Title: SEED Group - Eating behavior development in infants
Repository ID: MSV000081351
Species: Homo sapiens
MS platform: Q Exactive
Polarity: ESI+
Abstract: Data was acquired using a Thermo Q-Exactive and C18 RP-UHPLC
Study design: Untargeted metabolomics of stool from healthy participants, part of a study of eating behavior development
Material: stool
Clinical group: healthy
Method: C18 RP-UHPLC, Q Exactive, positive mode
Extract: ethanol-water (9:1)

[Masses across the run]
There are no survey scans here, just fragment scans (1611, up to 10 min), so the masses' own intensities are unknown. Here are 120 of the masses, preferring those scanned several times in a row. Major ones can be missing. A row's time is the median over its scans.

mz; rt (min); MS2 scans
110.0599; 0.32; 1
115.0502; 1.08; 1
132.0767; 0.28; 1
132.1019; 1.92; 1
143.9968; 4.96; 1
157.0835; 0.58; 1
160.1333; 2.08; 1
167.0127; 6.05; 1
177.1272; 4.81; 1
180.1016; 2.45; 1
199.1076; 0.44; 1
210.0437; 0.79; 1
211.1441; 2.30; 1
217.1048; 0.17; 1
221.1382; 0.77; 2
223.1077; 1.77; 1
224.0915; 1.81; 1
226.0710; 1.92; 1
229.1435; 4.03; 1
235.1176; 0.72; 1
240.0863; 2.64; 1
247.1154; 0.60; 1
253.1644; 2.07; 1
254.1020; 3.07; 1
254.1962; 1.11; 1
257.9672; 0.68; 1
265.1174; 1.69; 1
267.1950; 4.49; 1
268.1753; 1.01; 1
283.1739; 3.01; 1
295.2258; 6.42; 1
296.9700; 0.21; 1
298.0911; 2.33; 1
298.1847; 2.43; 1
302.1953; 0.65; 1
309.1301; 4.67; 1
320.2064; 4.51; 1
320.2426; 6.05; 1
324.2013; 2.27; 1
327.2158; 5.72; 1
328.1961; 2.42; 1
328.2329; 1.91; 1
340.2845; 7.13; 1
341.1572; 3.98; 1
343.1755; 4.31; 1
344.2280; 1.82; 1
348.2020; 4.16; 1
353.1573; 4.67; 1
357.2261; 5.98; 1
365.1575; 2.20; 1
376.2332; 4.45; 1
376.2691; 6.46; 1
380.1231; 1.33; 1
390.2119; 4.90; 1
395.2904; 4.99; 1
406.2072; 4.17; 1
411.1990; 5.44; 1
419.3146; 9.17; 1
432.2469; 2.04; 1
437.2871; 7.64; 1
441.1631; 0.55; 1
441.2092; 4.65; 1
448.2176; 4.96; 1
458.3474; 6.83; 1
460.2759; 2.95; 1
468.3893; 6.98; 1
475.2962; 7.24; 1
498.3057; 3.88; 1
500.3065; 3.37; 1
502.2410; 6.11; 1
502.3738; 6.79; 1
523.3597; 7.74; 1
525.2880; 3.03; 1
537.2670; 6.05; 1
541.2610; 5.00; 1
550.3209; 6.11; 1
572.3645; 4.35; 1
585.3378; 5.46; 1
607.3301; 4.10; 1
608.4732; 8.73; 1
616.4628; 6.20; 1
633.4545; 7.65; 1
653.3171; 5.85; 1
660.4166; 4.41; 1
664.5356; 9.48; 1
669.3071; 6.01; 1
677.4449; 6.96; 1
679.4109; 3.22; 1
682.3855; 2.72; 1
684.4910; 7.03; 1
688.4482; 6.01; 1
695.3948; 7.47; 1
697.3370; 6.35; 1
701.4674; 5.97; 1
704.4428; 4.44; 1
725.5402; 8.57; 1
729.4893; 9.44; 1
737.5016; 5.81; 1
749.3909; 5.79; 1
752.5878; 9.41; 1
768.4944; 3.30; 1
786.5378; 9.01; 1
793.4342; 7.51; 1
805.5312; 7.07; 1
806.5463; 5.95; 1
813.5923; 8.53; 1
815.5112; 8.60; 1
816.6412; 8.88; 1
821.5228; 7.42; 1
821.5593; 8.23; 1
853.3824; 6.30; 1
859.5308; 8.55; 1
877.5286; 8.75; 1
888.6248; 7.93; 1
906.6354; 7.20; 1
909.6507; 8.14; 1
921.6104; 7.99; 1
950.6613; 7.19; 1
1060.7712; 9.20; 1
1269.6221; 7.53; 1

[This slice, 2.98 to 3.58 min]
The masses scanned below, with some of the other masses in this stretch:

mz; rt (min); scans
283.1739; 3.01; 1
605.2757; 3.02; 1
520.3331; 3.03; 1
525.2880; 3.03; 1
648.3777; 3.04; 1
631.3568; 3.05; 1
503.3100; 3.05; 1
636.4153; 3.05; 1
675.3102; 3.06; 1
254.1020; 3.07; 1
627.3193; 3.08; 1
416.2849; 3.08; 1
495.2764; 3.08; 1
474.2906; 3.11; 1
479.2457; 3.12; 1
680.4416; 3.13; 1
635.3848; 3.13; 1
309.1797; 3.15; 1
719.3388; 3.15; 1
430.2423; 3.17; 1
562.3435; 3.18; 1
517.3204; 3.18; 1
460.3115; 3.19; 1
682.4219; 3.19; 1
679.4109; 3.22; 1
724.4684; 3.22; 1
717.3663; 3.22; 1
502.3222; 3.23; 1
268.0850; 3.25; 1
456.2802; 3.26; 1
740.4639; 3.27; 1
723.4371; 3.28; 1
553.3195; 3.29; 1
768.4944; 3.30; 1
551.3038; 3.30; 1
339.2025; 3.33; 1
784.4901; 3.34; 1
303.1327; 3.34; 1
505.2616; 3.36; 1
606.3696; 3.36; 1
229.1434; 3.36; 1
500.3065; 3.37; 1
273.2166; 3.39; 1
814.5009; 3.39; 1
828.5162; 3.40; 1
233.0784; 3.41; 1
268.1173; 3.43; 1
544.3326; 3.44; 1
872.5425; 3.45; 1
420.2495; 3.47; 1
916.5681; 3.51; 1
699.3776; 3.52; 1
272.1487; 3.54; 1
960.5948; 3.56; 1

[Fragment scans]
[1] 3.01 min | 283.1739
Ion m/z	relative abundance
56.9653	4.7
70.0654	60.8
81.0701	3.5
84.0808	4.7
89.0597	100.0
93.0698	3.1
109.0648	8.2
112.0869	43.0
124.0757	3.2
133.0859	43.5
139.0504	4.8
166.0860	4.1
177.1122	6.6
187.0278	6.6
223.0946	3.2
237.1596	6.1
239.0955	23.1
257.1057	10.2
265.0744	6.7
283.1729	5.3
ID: Low-mass fragments fit 112.0869 C5H10N3+, 109.0648 C7H9O+, 89.0597 C4H9O2+, 70.0654 C4H8N+. Often a marker: 89.0597 (polyethylene glycol unit), 70.0654 (proline immonium); isomers are possible. No formula scored well. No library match.

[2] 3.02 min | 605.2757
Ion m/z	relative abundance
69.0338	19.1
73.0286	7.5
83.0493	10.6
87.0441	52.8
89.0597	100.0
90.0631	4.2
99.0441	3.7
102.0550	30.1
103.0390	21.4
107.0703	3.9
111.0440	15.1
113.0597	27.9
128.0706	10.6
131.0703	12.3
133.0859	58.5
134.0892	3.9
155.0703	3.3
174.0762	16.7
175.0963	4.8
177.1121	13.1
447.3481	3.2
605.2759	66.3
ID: Candidate ion formulas, none certain: C23H45N2O16+, score 0.67. Under C23H45N2O16+: fragment formulas: 177.1121 C8H17O4+, 175.0963 C8H15O4+, 174.0762 C7H12NO4+, 131.0703 C6H11O3+, 128.0706 C6H10NO2+, 113.0597 C6H9O2+, 111.0440 C6H7O2+, 103.0390 C4H7O3+, 102.0550 C4H8NO2+, 89.0597 C4H9O2+, 87.0441 C4H7O2+, 83.0493 C5H7O+, 73.0286 C3H5O2+, 69.0338 C4H5O+. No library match.

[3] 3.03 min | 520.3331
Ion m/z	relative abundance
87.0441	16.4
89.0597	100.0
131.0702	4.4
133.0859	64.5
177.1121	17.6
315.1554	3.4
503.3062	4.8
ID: Neutral formula C22H46O12 ([M+NH4]+); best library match undecaethylene glycol, SMILES OCCOCCOCCOCCOCCOCCOCCOCCOCCOCCOCCO.
Fragment ions:
m/z 87.0441 C4H7O2+
m/z 89.0597 C4H9O2+ (*CCOCCO)
m/z 131.0702 C6H11O3+
m/z 177.1121 C8H17O4+ (*CCOCCOCCOCCO)
m/z 503.3062 C22H47O12+ (NH3 lost)

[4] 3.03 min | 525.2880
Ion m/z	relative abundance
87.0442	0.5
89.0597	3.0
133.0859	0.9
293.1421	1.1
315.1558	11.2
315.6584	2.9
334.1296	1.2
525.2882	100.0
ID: Comes out with scan 3, and together they fit one molecule, C22H46O12, as [M+NH4]+ there and [M+Na]+ here. So this ion is probably C22H46NaO12+.

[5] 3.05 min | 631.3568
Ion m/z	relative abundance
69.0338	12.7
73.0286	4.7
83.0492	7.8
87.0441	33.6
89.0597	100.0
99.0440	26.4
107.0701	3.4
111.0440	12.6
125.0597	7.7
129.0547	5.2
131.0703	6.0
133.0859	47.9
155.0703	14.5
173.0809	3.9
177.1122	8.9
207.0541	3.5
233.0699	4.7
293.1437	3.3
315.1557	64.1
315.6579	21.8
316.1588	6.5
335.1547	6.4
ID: Likely formula C28H54O15 ([M+H]+, ion C28H55O15+). (p = 0.83).
Chance of each structure for C28H54O15 [M+H]+:
OCCOCCOCCOCCOCCOCCOC1COC2C(OCCOCCOCCOCCOCCO)COC12 (in silico) 17%
other 83%
Fragment ions:
m/z 69.0338 C4H5O+
m/z 73.0286 C3H5O2+
m/z 83.0492 C5H7O+
m/z 87.0441 C4H7O2+
m/z 89.0597 C4H9O2+
m/z 99.0440 C5H7O2+
m/z 111.0440 C6H7O2+
m/z 125.0597 C7H9O2+
m/z 129.0547 C6H9O3+
m/z 131.0703 C6H11O3+
m/z 155.0703 C8H11O3+
m/z 177.1122 C8H17O4+

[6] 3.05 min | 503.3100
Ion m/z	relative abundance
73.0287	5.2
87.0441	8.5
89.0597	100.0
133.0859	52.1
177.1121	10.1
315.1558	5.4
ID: Candidate ion formulas, none certain: C24H49NaO7P+, score 0.53; C28H43N2O6+, score 0.18. The first would be C24H49O7P as [M+Na]+. Under C24H49NaO7P+: fragment formulas: 315.1558 C12H28O7P+, 87.0441 C4H7O2+, 73.0287 C3H5O2+. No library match.

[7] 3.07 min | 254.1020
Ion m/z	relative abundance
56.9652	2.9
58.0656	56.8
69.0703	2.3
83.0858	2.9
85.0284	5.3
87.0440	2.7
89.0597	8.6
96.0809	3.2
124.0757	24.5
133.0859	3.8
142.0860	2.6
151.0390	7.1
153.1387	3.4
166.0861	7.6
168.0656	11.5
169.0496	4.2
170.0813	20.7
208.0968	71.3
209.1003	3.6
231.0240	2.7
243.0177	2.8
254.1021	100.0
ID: Likely formula C12H15NO5 ([M+H]+, ion C12H16NO5+). (p = 0.87).
Chance of each structure for C12H15NO5 [M+H]+:
CCC(N=C(C)c1c(O)cc(C)oc1=O)C(=O)O (in silico) 17%
COC(=O)C(C)N=C(C)c1c(O)cc(C)oc1=O 4%
CC(=NC(C)(C)C(=O)O)c1c(O)cc(C)oc1=O (in silico) 3%
other 76%
Fragment ions:
m/z 58.0656 C3H8N+ (C9H8O5 lost)
m/z 83.0858 C6H11+ (C6H5NO5 lost)
m/z 85.0284 C4H5O2+ (C8H11NO3 lost)
m/z 89.0597 C4H9O2+ (C8H7NO3 lost)
m/z 96.0809 C6H10N+ (C6H6O5 lost)
m/z 124.0757 C7H10NO+ (C5H6O4 lost)
m/z 151.0390 C8H7O3+ (C4H9NO2 lost)
m/z 166.0861 C9H12NO2+ (C3H4O3 lost)
m/z 168.0656 C8H10NO3+ (C4H6O2 lost)
m/z 169.0496 C8H9O4+ (C4H7NO lost)
m/z 170.0813 C8H12NO3+ (C4H4O2 lost)
m/z 208.0968 C11H14NO3+ (CH2O2 lost)
m/z 254.1021 C12H16NO5+ (precursor)

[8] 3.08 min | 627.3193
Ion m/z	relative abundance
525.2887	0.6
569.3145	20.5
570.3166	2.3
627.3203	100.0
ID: Best ion formula, uncertain: C26H52NaO15+. A better scan would help confirm this. (p = 0.70)

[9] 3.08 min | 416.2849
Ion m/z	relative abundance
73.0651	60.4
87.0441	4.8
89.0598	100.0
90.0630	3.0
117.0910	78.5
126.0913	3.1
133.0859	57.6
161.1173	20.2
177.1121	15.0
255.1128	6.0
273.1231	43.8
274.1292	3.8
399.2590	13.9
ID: Tentatively 3,6,9,12,15,18,21,24-octaoxahexacosan-1-ol, CCOCCOCCOCCOCCOCCOCCOCCOCCO (C18H38O9, [M+NH4]+). (p = 0.52).
Chance of each structure for C18H38O9 [M+NH4]+:
3,6,9,12,15,18,21,24-octaoxahexacosan-1-ol, CCOCCOCCOCCOCCOCCOCCOCCOCCO 52%
OCCOCCOCCOCCCCOCCOCCOCCOCCO 3%
other 45%
Fragment ions:
m/z 73.0651 C4H9O+
m/z 87.0441 C4H7O2+
m/z 89.0598 C4H9O2+
m/z 117.0910 C6H13O2+
m/z 161.1173 C8H17O3+
m/z 177.1121 C8H17O4+
m/z 399.2590 C18H39O9+ (NH3 lost)

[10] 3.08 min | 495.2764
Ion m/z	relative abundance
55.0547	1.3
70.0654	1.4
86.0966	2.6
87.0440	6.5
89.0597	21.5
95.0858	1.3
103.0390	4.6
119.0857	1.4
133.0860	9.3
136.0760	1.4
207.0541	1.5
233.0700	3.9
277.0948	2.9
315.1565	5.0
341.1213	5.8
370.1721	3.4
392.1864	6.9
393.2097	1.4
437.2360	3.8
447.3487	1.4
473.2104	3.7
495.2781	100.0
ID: Low-mass fragments fit 136.0760 C8H10NO+, 119.0857 C9H11+, 103.0390 C4H7O3+, 95.0858 C7H11+, 89.0597 C4H9O2+, 87.0440 C4H7O2+, 86.0966 C5H12N+, 70.0654 C4H8N+, 55.0547 C4H7+. Often a marker: 89.0597 (polyethylene glycol unit); isomers are possible. No formula scored well. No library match.

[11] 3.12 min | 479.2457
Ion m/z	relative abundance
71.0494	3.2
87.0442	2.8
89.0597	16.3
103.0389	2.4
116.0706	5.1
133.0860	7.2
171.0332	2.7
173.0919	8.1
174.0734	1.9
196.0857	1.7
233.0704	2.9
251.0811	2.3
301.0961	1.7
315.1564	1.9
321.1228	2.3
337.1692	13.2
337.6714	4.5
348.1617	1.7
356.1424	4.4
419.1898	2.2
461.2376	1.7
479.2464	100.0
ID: Best ion formula, uncertain: C20H40NaO11+. This ion alone may not settle the call.

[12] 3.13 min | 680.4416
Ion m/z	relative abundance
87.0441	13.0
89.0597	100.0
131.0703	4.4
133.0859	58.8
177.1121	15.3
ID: Likely formula C30H62O15 ([M+NH4]+, ion C30H66NO15+). (p = 0.87).
Chance of each structure for C30H62O15 [M+NH4]+:
CCOCCOCCOCCOCCOCCOCCOCCOCCOCCOCCOCCOCCOCCOCCO 43%
OCCOCCOCCOCCOCCOCCOCCCCOCCOCCOCCOCCOCCOCCOCCO 17%
other 40%
Fragment ions:
m/z 87.0441 C4H7O2+
m/z 89.0597 C4H9O2+
m/z 131.0703 C6H11O3+
m/z 177.1121 C8H17O4+

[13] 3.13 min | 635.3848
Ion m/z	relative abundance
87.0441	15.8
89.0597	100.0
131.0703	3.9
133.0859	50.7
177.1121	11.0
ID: [M+H]+ of C28H58O15, probably HO-PEG14-OH, OCCOCCOCCOCCOCCOCCOCCOCCOCCOCCOCCOCCOCCOCCO. (p = 0.83).
Chance of each structure for C28H58O15 [M+H]+:
HO-PEG14-OH, OCCOCCOCCOCCOCCOCCOCCOCCOCCOCCOCCOCCOCCOCCO 83%
other 17%
Fragment ions:
m/z 87.0441 C4H7O2+
m/z 89.0597 C4H9O2+ (*CCOCCO)
m/z 177.1121 C8H17O4+ (*CCOCCOCCOCCO)

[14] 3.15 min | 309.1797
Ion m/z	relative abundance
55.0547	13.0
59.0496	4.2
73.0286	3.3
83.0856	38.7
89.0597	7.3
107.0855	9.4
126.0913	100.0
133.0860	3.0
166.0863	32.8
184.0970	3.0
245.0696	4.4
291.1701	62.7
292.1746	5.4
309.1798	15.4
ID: Best ion formula, uncertain: C16H25N2O4+. A better scan would help confirm this. (p = 0.72).
Fragment ions:
m/z 55.0547 C4H7+
m/z 59.0496 C3H7O+
m/z 83.0856 C6H11+
m/z 107.0855 C8H11+
m/z 126.0913 C7H12NO+ (C9H13NO3 lost)
m/z 166.0863 C9H12NO2+ (C7H13NO2 lost)
m/z 291.1701 C16H23N2O3+ (H2O lost)
m/z 309.1798 C16H25N2O4+ (precursor)

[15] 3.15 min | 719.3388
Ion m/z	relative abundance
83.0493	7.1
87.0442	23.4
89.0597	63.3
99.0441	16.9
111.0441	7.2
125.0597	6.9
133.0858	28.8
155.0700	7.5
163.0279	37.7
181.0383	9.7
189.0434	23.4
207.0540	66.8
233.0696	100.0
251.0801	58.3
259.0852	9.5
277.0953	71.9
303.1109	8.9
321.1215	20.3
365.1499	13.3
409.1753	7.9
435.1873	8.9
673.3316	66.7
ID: Mass differences fit CH2O2 to 673.3316. Low-mass fragments fit 125.0597 C7H9O2+, 111.0441 C6H7O2+, 99.0441 C5H7O2+, 89.0597 C4H9O2+, 87.0442 C4H7O2+, 83.0493 C5H7O+. Often a marker: 89.0597 (polyethylene glycol unit); isomers are possible. No formula scored well. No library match.

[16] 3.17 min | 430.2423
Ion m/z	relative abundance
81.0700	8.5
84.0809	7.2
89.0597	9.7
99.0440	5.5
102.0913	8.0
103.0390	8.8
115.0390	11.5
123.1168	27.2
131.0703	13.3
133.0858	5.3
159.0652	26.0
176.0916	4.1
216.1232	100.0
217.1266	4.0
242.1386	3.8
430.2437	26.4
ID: [M+H]+ of C21H35NO8, probably COC(=O)CCC(=O)OCCN1C(C)(C)CC(OC(=O)CCC(=O)OC)CC1(C)C. (p = 0.76).
Chance of each structure for C21H35NO8 [M+H]+:
COC(=O)CCC(=O)OCCN1C(C)(C)CC(OC(=O)CCC(=O)OC)CC1(C)C 76%
other 24%
Fragment ions:
m/z 81.0700 C6H9+
m/z 84.0809 C5H10N+ tetrahydropyridinium (piperidine type)
m/z 89.0597 C4H9O2+ (*CCC(=O)OC)
m/z 99.0440 C5H7O2+
m/z 102.0913 C5H12NO+
m/z 103.0390 C4H7O3+
m/z 115.0390 C5H7O3+ (*C(=O)CCC(=O)OC)
m/z 123.1168 C9H15+
m/z 131.0703 C6H11O3+
m/z 159.0652 C7H11O4+ (*CCOC(=O)CCC(=O)OC)
m/z 176.0916 C7H14NO4+
m/z 216.1232 C10H18NO4+
m/z 430.2437 C21H36NO8+ (precursor)

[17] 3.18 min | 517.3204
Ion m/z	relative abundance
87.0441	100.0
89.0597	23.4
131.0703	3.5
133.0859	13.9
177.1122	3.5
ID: Ion formula C23H49O12+; adduct and structure open. (p = 0.97).
Fragment ions:
m/z 87.0441 C4H7O2+
m/z 89.0597 C4H9O2+

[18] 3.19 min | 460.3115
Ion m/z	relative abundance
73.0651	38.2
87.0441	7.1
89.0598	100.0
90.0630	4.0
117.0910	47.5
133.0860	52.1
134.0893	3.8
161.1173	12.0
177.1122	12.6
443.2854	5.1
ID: [M+NH4]+ of C20H42O10, probably PEG-10EO, CCOCCOCCOCCOCCOCCOCCOCCOCCOCCO. (p = 0.74). Likely class: Organooxygen compounds.
Chance of each structure for C20H42O10 [M+NH4]+:
PEG-10EO, CCOCCOCCOCCOCCOCCOCCOCCOCCOCCO 74%
other 26%
Fragment ions:
m/z 73.0651 C4H9O+ (*CCOCC)
m/z 87.0441 C4H7O2+
m/z 89.0598 C4H9O2+
m/z 117.0910 C6H13O2+ (*CCOCCOCC)
m/z 161.1173 C8H17O3+ (*CCOCCOCCOCC)
m/z 177.1122 C8H17O4+
m/z 443.2854 C20H43O10+ (NH3 lost)

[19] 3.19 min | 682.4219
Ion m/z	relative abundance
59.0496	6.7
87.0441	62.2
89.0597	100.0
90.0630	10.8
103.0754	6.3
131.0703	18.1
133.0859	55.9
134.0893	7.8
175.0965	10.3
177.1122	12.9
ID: Likely formula C29H60O16 ([M+NH4]+, ion C29H64NO16+). (p = 0.76).
Fragment ions:
m/z 59.0496 C3H7O+
m/z 87.0441 C4H7O2+
m/z 89.0597 C4H9O2+
m/z 103.0754 C5H11O2+
m/z 131.0703 C6H11O3+
m/z 175.0965 C8H15O4+
m/z 177.1122 C8H17O4+

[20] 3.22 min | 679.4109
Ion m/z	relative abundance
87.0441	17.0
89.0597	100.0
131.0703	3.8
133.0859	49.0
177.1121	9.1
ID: [M+H]+ of C30H62O16, probably HO-PEG15-OH, OCCOCCOCCOCCOCCOCCOCCOCCOCCOCCOCCOCCOCCOCCOCCO. (p = 0.86).
Chance of each structure for C30H62O16 [M+H]+:
HO-PEG15-OH, OCCOCCOCCOCCOCCOCCOCCOCCOCCOCCOCCOCCOCCOCCOCCO 86%
other 14%
Fragment ions:
m/z 87.0441 C4H7O2+
m/z 89.0597 C4H9O2+ (*CCOCCO)
m/z 177.1121 C8H17O4+ (*CCOCCOCCOCCO)

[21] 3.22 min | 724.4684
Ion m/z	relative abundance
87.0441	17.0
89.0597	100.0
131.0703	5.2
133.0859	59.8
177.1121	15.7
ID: Best ion formula, uncertain: C32H70NO16+. (p = 0.59).
Chance of each structure for C32H66O16 [M+NH4]+:
OCCOCCOCCOCCOCCOCCOCCOCCCCOCCOCCOCCOCCOCCOCCOCCO (in silico) 11%
CCOCCOCCOCCOCCOCCOCCOCCOCCOCCOCCOCCOCCOCCOCCOCCO 4%
other 85%
Fragment ions:
m/z 87.0441 C4H7O2+
m/z 89.0597 C4H9O2+
m/z 131.0703 C6H11O3+
m/z 177.1121 C8H17O4+

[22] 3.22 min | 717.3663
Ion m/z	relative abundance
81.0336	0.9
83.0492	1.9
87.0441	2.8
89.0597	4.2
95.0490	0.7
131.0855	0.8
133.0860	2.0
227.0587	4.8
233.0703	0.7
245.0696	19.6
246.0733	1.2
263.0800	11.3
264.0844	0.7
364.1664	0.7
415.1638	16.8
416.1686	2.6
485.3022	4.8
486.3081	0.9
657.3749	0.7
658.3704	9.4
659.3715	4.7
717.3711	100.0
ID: Comes out with scan 20, and together they fit one molecule, C30H62O16, as [M+H]+ there and [M+K]+ here. From this scan alone: Low-mass fragments fit 89.0597 C4H9O2+, 87.0441 C4H7O2+, 83.0492 C5H7O+. Often a marker: 89.0597 (polyethylene glycol unit); isomers are possible. No formula scored well. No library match.

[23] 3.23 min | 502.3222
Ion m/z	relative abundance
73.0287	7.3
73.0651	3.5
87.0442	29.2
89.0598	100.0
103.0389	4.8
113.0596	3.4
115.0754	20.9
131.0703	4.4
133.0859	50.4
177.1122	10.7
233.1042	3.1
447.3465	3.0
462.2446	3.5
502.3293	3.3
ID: Ion formula C22H48NO11+; adduct and structure open. (p = 1.00).
Chance of each structure:
NCCOCCOCCOCCOCCOCCOCCOCCOCCOCCOCCO as [M+H]+ 14%
C=COCCOCCOCCOCCOCCOCCOCCOCCOCCOCCO as [M+NH4]+ 14%
1,4,7,10,13,16,19,22,25,28,31-undecaoxacyclotritriacontane, C1COCCOCCOCCOCCOCCOCCOCCOCCOCCOCCO1 as [M+NH4]+ 6%
CC(C)(C)OC(=O)COCCOCCOCCOCCOCCOCCOCCOCCO as [M+NH4]+ 3%
other 63%
Fragment ions:
m/z 73.0287 C3H5O2+
m/z 87.0442 C4H7O2+
m/z 89.0598 C4H9O2+
m/z 103.0389 C4H7O3+
m/z 115.0754 C6H11O2+
m/z 131.0703 C6H11O3+
m/z 177.1122 C8H17O4+

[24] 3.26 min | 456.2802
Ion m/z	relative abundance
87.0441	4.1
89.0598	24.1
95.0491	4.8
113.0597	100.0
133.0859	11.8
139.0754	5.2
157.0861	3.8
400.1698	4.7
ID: Tentatively C=C(C)C(=O)OCCOCCOCCOCCOCCOCCOCCOCCO (C20H38O10, [M+NH4]+). (p = 0.64).
Chance of each structure for C20H38O10 [M+NH4]+:
C=C(C)C(=O)OCCOCCOCCOCCOCCOCCOCCOCCO 64%
C#COCCOCCOCCOCCOCCOCCOCCOCCOCCO 4%
other 32%
Fragment ions:
m/z 87.0441 C4H7O2+
m/z 89.0598 C4H9O2+
m/z 95.0491 C6H7O+
m/z 113.0597 C6H9O2+
m/z 139.0754 C8H11O2+

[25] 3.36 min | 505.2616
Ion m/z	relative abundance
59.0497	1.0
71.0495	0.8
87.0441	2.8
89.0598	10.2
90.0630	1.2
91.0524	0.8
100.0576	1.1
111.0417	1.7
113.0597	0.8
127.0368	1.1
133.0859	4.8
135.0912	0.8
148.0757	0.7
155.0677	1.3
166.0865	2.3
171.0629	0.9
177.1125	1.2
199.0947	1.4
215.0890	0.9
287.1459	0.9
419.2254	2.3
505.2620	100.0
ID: Likely formula C22H42O11 ([M+Na]+, ion C22H42NaO11+). (p = 0.95).
Fragment ions:
m/z 59.0497 C3H7O+
m/z 71.0495 C4H7O+
m/z 87.0441 C4H7O2+
m/z 89.0598 C4H9O2+
m/z 111.0417 C4H8NaO2+
m/z 113.0597 C6H9O2+
m/z 127.0368 C4H8NaO3+
m/z 155.0677 C6H12NaO3+
m/z 171.0629 C6H12NaO4+
m/z 177.1125 C8H17O4+
m/z 199.0947 C8H16NaO4+
m/z 215.0890 C8H16NaO5+
m/z 287.1459 C12H24NaO6+
m/z 419.2254 C18H36NaO9+ (C4H6O2 lost)
m/z 505.2620 C22H42NaO11+ (precursor)

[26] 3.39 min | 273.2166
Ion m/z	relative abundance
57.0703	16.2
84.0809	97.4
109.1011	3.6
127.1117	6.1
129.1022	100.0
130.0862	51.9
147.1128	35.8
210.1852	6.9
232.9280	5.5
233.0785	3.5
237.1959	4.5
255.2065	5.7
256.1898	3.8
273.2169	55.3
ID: Level 2: Lys-C8:0 | C14H28N2O3 | [M+H]+ | O=C(CCCCCCC)NC(CCCCN)C(=O)O.
Fragment ions:
m/z 57.0703 C4H9+ (*CCCC)
m/z 84.0809 C5H10N+ (C9H19NO3 lost)
m/z 109.1011 C8H13+ (C6H16N2O3 lost)
m/z 127.1117 C8H15O+ (*C(=O)CCCCCCC)
m/z 129.1022 C6H13N2O+ (C8H16O2 lost)
m/z 130.0862 C6H12NO2+ (*C(CCCCN)C(=O)O)
m/z 147.1128 C6H15N2O2+ (*NC(CCCCN)C(=O)O)
m/z 210.1852 C13H24NO+ (CH5NO2 lost)
m/z 237.1959 C14H25N2O+ (2 H2O lost)
m/z 255.2065 C14H27N2O2+ (H2O lost)
m/z 256.1898 C14H26NO3+ (NH3 lost)
m/z 273.2169 C14H29N2O3+ (precursor)

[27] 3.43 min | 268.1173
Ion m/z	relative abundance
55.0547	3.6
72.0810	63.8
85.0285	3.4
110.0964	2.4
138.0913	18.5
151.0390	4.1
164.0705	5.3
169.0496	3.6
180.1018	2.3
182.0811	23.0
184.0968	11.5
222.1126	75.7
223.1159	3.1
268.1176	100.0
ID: Likely formula C13H17NO5 ([M+H]+, ion C13H18NO5+). (p = 0.91). Likely class: Carboxylic acids and derivatives.
Chance of each structure for C13H17NO5 [M+H]+:
CC(=NC(C(=O)O)C(C)C)c1c(O)cc(C)oc1=O (in silico) 23%
other 77%
Fragment ions:
m/z 55.0547 C4H7+
m/z 72.0810 C4H10N+ (C9H8O5 lost)
m/z 85.0285 C4H5O2+ (C9H13NO3 lost)
m/z 138.0913 C8H12NO+ (C5H6O4 lost)
m/z 151.0390 C8H7O3+ (C5H11NO2 lost)
m/z 164.0705 C9H10NO2+ (C4H8O3 lost)
m/z 169.0496 C8H9O4+ (C5H9NO lost)
m/z 182.0811 C9H12NO3+ (C4H6O2 lost)
m/z 184.0968 C9H14NO3+ (C4H4O2 lost)
m/z 222.1126 C12H16NO3+ (CH2O2 lost)
m/z 268.1176 C13H18NO5+ (precursor)

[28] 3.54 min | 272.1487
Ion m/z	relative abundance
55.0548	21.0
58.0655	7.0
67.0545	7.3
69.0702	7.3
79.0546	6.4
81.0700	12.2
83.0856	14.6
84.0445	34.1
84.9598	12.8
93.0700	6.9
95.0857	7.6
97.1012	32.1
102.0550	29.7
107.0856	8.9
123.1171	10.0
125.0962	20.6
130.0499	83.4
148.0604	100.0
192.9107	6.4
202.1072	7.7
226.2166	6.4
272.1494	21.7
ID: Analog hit: 3-hydroxylauroyl glutamic acid | CCCCCCCCCC(O)CC(=O)NC(CCC(=O)O)C(=O)O | [M+H-H2O]+ | delta -56.0626 | -C4H8. Ion formula C13H22NO5+. Treat the relationship as a lead only.
Fragment ions:
m/z 55.0548 C4H7+
m/z 67.0545 C5H7+
m/z 69.0702 C5H9+
m/z 79.0546 C6H7+ (C7H15NO5 lost)
m/z 81.0700 C6H9+ (C7H13NO5 lost)
m/z 83.0856 C6H11+ (C7H11NO5 lost)
m/z 84.0445 C4H6NO+ (C9H16O4 lost)
m/z 93.0700 C7H9+ (C6H13NO5 lost)
m/z 95.0857 C7H11+ (C6H11NO5 lost)
m/z 97.1012 C7H13+ (C6H9NO5 lost)
m/z 102.0550 C4H8NO2+ (C9H14O3 lost)
m/z 107.0856 C8H11+ (C5H11NO5 lost)
m/z 123.1171 C9H15+ (C4H7NO5 lost)
m/z 125.0962 C8H13O+ (C5H9NO4 lost)
m/z 130.0499 C5H8NO3+ (C8H14O2 lost)
m/z 148.0604 C5H10NO4+ (C8H12O lost)
m/z 272.1494 C13H22NO5+ (precursor)

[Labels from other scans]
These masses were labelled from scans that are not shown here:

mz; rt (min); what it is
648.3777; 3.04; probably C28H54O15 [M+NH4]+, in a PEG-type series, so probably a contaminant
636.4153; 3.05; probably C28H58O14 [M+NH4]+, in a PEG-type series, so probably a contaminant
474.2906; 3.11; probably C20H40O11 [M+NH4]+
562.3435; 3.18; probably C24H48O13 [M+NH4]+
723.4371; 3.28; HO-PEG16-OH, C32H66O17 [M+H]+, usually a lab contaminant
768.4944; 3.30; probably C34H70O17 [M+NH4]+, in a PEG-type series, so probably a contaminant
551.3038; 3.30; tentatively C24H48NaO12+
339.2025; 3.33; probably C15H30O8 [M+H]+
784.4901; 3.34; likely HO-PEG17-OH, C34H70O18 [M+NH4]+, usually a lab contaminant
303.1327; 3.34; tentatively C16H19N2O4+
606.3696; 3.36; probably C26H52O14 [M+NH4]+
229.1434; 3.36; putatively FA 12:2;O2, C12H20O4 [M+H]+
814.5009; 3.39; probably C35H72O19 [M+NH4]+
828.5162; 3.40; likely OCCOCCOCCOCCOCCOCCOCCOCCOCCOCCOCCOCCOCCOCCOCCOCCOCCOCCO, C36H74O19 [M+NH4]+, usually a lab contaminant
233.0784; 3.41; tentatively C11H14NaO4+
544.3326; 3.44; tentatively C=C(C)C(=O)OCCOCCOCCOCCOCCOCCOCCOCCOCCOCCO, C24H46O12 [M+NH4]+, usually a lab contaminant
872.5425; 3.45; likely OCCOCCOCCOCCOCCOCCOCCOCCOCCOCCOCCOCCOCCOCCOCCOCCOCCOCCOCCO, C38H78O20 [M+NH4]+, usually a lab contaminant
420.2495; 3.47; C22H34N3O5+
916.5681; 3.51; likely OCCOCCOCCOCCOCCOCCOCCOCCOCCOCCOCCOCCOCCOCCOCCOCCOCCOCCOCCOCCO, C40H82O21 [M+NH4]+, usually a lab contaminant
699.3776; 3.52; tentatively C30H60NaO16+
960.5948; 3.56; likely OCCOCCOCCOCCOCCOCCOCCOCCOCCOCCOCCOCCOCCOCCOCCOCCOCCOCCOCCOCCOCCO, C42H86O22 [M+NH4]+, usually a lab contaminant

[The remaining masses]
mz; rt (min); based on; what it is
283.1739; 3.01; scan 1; unknown
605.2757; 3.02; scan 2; unknown
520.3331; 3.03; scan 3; putatively undecaethylene glycol, C22H46O12 [M+NH4]+, usually a lab contaminant
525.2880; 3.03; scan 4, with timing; probably [M+Na]+ of the molecule that gives 520.3331 (putatively undecaethylene glycol), usually a lab contaminant
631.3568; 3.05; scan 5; probably C28H54O15 [M+H]+
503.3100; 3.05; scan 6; unknown
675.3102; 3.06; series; probably an ethoxylated polymer, in a series 44.026 Da apart in neutral mass
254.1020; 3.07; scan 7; probably C12H15NO5 [M+H]+
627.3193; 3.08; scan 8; tentatively C26H52NaO15+
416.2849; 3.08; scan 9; tentatively 3,6,9,12,15,18,21,24-octaoxahexacosan-1-ol, C18H38O9 [M+NH4]+, usually a lab contaminant
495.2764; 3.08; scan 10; unknown
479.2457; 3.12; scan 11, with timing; probably [M+Na]+ of the molecule that gives 474.2906 (C20H40O11)
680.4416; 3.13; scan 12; probably C30H62O15 [M+NH4]+, in a PEG-type series, so probably a contaminant
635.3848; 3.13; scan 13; likely HO-PEG14-OH, C28H58O15 [M+H]+, usually a lab contaminant
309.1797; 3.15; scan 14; tentatively C16H25N2O4+
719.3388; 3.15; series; probably an ethoxylated polymer, in a series 44.026 Da apart in neutral mass
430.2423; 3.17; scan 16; likely COC(=O)CCC(=O)OCCN1C(C)(C)CC(OC(=O)CCC(=O)OC)CC1(C)C, C21H35NO8 [M+H]+, usually a lab contaminant
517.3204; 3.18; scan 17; C23H49O12+
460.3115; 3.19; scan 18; likely PEG-10EO, C20H42O10 [M+NH4]+, usually a lab contaminant
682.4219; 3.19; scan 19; probably C29H60O16 [M+NH4]+
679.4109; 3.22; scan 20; likely HO-PEG15-OH, C30H62O16 [M+H]+, usually a lab contaminant
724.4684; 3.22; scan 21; tentatively C32H70NO16+, in a PEG-type series, so probably a contaminant
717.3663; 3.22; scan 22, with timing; probably [M+K]+ of the molecule that gives 679.4109 (likely HO-PEG15-OH), usually a lab contaminant
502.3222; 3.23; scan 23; C22H48NO11+
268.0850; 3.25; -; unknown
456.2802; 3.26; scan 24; tentatively C=C(C)C(=O)OCCOCCOCCOCCOCCOCCOCCOCCO, C20H38O10 [M+NH4]+, usually a lab contaminant
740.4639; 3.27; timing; probably [M+NH4]+ of the molecule that gives 723.4371 (HO-PEG16-OH), usually a lab contaminant
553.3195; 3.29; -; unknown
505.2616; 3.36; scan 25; probably C22H42O11 [M+Na]+
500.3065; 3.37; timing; probably [M+NH4]+ of the molecule that gives 505.2616 (C22H42O11)
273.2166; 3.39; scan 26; putatively Lys-C8:0, C14H28N2O3 [M+H]+
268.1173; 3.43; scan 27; probably C13H17NO5 [M+H]+
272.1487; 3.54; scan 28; C13H22NO5+

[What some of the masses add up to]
- At 3.03 min, 2 masses probably come from one molecule, putatively undecaethylene glycol (C22H46O12), usually a lab contaminant: 520.3331 [M+NH4]+ and 525.2880 [M+Na]+.
- At 3.11 min, 2 masses probably come from one molecule, C20H40O11: 474.2906 [M+NH4]+ and 479.2457 [M+Na]+.
- At 3.22 min, 2 masses probably come from one molecule, likely HO-PEG15-OH (C30H62O16), usually a lab contaminant: 679.4109 [M+H]+ and 717.3663 [M+K]+.
- At 3.28 min, 2 masses probably come from one molecule, HO-PEG16-OH (C32H66O17), usually a lab contaminant: 723.4371 [M+H]+ and 740.4639 [M+NH4]+.
- At 3.36 min, 2 masses probably come from one molecule, C22H42O11: 505.2616 [M+Na]+ and 500.3065 [M+NH4]+.